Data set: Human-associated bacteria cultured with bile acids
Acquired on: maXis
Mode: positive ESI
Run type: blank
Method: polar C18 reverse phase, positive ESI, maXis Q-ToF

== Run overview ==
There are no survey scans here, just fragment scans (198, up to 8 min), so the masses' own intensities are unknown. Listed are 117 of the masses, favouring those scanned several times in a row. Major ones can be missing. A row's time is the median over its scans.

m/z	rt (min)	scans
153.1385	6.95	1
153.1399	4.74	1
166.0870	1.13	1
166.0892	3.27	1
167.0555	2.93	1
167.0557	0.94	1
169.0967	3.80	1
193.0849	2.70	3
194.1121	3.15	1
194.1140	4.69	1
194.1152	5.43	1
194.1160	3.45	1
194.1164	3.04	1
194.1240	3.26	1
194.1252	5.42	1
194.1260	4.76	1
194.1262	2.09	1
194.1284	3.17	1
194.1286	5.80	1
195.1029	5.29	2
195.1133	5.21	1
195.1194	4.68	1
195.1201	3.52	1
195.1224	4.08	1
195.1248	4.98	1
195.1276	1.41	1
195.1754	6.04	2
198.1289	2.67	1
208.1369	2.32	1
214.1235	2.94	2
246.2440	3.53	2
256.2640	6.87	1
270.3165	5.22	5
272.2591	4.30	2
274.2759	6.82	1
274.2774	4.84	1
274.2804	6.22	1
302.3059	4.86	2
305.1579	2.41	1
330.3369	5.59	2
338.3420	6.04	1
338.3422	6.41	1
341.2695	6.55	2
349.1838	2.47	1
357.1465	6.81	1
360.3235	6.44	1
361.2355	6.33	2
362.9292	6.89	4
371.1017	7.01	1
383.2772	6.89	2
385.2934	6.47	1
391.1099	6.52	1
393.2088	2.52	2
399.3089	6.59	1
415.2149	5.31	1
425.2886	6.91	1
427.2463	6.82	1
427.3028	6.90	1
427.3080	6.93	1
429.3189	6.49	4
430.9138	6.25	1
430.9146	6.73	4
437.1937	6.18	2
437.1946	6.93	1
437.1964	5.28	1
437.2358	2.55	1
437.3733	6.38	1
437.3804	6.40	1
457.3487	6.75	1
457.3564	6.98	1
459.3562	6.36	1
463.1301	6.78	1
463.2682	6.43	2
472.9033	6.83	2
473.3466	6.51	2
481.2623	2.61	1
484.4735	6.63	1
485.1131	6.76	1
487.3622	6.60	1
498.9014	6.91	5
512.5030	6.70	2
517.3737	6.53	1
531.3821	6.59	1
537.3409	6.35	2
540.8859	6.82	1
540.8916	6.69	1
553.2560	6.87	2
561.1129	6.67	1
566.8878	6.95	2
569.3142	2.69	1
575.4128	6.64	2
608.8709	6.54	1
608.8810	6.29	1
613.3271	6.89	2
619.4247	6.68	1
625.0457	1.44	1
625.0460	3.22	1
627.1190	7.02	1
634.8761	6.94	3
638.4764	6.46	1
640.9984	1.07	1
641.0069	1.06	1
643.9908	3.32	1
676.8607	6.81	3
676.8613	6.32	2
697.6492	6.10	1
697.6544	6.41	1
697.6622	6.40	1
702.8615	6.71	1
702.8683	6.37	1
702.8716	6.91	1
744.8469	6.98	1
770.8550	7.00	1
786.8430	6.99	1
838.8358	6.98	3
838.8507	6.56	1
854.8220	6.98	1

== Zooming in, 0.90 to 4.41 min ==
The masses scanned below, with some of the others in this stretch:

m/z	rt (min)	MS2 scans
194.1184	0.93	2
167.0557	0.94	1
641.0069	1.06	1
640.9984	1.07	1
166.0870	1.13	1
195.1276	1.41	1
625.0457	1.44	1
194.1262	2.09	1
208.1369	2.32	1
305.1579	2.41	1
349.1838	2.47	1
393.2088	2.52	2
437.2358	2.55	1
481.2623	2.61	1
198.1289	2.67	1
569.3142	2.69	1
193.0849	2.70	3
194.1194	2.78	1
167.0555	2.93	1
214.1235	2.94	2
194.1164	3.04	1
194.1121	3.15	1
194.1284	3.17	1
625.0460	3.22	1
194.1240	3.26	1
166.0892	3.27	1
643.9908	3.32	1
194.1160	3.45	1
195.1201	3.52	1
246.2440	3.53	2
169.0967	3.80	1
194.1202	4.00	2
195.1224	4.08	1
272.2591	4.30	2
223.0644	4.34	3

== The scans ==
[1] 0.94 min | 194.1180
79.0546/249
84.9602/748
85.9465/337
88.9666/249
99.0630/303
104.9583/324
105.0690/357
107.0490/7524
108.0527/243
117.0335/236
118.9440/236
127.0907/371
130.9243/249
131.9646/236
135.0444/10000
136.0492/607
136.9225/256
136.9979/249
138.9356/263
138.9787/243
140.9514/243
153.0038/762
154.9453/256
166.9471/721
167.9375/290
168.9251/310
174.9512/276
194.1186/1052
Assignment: Composition C11H16NO2+; not identified further. This scan alone may not settle the call.
Assigned peaks:
  m/z 107.0490 C7H7O+ (loss of C4H9NO)
  m/z 135.0444 C8H7O2+ (loss of C3H9N)
  m/z 194.1186 C11H16NO2+ (precursor)
Candidates for C11H16NO2 [M]+, with the chance of each:
  (4-carboxyphenyl)methyl-trimethylazanium, C[N+](C)(C)Cc1ccc(C(=O)O)cc1 24%
  other 76%

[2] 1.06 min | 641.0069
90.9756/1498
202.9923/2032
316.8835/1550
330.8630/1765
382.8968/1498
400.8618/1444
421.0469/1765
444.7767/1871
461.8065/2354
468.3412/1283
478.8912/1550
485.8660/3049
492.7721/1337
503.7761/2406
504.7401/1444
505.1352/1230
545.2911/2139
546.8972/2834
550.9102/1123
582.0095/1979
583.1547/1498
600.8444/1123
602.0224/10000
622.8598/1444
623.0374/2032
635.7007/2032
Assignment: Reads as inorganic or metal-containing ion.

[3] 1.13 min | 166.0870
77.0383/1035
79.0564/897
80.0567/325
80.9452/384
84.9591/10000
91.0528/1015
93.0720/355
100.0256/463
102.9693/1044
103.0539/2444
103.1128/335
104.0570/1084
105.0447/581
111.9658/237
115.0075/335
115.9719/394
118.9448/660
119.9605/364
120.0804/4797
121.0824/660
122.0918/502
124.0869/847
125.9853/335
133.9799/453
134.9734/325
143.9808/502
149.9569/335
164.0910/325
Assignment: Best ion formula, uncertain: C9H12NO2+. This scan alone may not settle the call. Some main peaks are unassigned, so the spectrum may be mixed.

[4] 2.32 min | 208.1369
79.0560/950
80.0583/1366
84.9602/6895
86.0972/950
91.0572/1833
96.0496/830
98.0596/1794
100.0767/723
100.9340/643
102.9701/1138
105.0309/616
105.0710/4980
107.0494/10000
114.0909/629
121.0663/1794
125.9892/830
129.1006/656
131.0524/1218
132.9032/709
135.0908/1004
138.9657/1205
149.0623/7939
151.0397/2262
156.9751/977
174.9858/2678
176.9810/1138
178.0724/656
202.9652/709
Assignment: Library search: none. No confident formula. Losses from the precursor: C3H9N to 149.0623. Low-mass fragments fit 86.0972 C5H12N+.

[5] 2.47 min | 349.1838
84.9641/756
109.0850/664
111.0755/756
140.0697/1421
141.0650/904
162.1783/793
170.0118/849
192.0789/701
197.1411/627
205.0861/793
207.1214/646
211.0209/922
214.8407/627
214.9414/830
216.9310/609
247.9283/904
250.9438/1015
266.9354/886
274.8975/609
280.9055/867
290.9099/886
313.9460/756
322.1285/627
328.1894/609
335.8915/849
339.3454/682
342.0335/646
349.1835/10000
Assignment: Best ion formula, uncertain: C18H23F2N4O+. This scan alone may not settle the call.

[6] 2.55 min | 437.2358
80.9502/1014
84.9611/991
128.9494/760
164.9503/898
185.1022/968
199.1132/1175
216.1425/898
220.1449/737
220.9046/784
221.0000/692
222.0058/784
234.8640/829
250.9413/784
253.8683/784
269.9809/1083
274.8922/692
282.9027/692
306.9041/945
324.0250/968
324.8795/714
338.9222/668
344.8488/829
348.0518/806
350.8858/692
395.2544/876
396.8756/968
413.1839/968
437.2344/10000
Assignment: Best ion formula, uncertain: C19H34N4NaO6+. Another ion of the same compound would help confirm this.

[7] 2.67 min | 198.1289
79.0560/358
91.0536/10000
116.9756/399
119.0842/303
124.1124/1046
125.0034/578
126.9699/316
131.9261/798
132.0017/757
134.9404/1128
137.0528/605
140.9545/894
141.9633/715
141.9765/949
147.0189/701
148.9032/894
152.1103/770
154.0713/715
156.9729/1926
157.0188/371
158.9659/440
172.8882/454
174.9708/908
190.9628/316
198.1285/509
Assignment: Composition C14H16N+; not identified further. This scan alone may not settle the call.
Assigned peaks:
  m/z 91.0536 C7H7+
  m/z 198.1285 C14H16N+ (precursor)

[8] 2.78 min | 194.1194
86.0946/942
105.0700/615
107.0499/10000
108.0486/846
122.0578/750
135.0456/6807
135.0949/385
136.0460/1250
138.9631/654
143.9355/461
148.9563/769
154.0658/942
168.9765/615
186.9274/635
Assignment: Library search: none. No confident formula. Losses from the precursor: C3H9N to 135.0456. Low-mass fragments fit 107.0499 C7H7O+, 105.0700 C8H9+.

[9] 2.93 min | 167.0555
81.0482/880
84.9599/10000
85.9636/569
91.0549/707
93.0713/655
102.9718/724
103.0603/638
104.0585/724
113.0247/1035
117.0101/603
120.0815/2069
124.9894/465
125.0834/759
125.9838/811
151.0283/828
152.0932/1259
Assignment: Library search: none. No confident formula. Losses from the precursor: 3 H2O to 113.0247.

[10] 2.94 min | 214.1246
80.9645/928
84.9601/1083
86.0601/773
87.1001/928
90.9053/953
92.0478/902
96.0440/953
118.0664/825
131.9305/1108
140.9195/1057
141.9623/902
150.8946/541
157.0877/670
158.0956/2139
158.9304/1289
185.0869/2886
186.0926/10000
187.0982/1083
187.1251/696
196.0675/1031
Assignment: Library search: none. No confident formula. Losses from the precursor: C2H4 to 186.0926. Low-mass fragments fit 86.0601 C4H8NO+.

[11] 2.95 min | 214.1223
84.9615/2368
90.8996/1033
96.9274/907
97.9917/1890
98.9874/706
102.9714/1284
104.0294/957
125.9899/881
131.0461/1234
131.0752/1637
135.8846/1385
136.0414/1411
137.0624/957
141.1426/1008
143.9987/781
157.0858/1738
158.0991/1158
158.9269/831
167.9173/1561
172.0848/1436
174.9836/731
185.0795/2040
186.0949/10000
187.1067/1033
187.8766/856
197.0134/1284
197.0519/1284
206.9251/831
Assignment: Composition C14H16NO+; not identified further. This scan alone may not settle the call. Some main peaks are unassigned, so the spectrum may be mixed.

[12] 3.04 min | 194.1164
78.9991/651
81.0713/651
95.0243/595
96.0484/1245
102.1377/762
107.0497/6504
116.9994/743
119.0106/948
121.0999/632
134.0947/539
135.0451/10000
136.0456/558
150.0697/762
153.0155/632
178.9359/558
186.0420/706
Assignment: Composition C11H16NO2+; not identified further. This scan alone may not settle the call.

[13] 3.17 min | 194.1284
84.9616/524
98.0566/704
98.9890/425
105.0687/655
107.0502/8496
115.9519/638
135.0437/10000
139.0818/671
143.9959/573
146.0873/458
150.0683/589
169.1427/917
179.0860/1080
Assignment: Best ion formula, uncertain: C10H16N3O+. This spectrum alone may not be enough to confirm it.

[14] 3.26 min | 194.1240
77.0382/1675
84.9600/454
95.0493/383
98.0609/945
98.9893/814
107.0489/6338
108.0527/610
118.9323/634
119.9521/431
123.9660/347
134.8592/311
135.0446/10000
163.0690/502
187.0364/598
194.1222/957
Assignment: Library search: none. No confident formula.

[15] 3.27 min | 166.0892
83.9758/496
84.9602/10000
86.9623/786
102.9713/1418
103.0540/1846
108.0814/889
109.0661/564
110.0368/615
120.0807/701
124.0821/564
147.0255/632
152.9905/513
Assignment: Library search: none. No confident formula.

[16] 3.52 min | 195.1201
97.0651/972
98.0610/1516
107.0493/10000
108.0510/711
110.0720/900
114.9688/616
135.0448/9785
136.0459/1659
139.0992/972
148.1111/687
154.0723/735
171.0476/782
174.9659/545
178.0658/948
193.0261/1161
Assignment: Composition C11H16NO2+; not identified further. What was isolated is the M+1 isotope of that ion.

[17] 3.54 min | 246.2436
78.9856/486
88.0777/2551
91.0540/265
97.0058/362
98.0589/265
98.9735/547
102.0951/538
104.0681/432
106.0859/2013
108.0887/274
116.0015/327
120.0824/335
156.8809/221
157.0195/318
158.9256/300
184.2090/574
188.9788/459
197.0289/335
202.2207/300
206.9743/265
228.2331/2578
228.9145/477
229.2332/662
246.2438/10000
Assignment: Composition C14H32NO2+; not identified further. This scan alone may not settle the call.

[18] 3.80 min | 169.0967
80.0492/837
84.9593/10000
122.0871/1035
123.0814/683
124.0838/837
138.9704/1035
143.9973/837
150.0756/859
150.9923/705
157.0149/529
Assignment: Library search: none. No confident formula. Low-mass fragments fit 123.0814 C8H11O+, 80.0492 C5H6N+.

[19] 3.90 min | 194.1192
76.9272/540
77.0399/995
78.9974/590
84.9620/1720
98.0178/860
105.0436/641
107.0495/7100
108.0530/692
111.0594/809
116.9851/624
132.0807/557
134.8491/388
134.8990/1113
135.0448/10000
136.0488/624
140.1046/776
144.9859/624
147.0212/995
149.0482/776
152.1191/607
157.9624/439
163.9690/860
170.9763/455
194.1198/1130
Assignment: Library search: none. No confident formula. Losses from the precursor: C3H9N to 135.0448. Low-mass fragments fit 132.0807 C9H10N+, 107.0495 C7H7O+.

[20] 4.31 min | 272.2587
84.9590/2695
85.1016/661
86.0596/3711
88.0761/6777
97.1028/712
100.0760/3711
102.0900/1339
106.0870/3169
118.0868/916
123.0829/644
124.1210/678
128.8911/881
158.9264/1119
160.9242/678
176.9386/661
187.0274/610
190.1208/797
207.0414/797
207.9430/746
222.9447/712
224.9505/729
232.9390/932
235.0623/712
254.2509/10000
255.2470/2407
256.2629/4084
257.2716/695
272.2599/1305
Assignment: C16H34NO2+; most likely C16H33NO2 as [M+H]+. No structure assigned.

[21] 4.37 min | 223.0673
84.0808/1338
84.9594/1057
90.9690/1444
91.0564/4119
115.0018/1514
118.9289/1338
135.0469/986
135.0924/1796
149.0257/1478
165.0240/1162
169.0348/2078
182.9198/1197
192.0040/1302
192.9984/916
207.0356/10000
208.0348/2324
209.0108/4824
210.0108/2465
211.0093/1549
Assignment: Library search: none. No confident formula. Losses from the precursor: 3 H2O to 169.0348. Low-mass fragments fit 115.0018 C4H3O4+, 84.0808 C5H10N+.

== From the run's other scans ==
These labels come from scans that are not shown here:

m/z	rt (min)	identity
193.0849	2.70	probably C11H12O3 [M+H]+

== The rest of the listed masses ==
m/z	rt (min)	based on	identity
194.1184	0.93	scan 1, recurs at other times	probably C11H16NO2+ (perhaps background, or a peak's tail)
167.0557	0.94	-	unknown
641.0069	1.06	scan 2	probably an inorganic or metal-containing ion
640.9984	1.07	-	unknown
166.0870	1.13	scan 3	tentatively C9H12NO2+ (the spectrum may be mixed)
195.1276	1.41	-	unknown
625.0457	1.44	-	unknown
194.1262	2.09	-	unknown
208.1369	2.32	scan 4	unknown
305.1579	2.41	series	probably a PEG-type polymer or detergent, in a series with steps of C2H4O
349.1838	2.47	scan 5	tentatively C18H23F2N4O+
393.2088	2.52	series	probably a PEG-type polymer or detergent, in a series with steps of C2H4O
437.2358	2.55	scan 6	tentatively C19H34N4NaO6+
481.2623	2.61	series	probably a PEG-type polymer or detergent, in a series with steps of C2H4O
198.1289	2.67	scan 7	probably C14H16N+
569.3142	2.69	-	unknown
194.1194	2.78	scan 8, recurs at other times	unknown (perhaps background, or a peak's tail)
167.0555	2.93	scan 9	unknown
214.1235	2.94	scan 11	probably C14H16NO+ (the spectrum may be mixed)
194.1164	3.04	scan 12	probably C11H16NO2+
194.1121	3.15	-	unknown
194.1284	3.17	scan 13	tentatively C10H16N3O+
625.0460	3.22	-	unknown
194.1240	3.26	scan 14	unknown
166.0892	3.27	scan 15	unknown
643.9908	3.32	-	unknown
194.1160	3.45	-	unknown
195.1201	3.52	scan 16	perhaps an isotope peak of C11H16NO2+
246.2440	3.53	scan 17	probably C14H32NO2+
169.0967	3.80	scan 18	unknown
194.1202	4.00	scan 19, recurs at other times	unknown (perhaps background, or a peak's tail)
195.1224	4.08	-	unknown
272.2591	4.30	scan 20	probably C16H33NO2 [M+H]+
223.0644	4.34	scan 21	unknown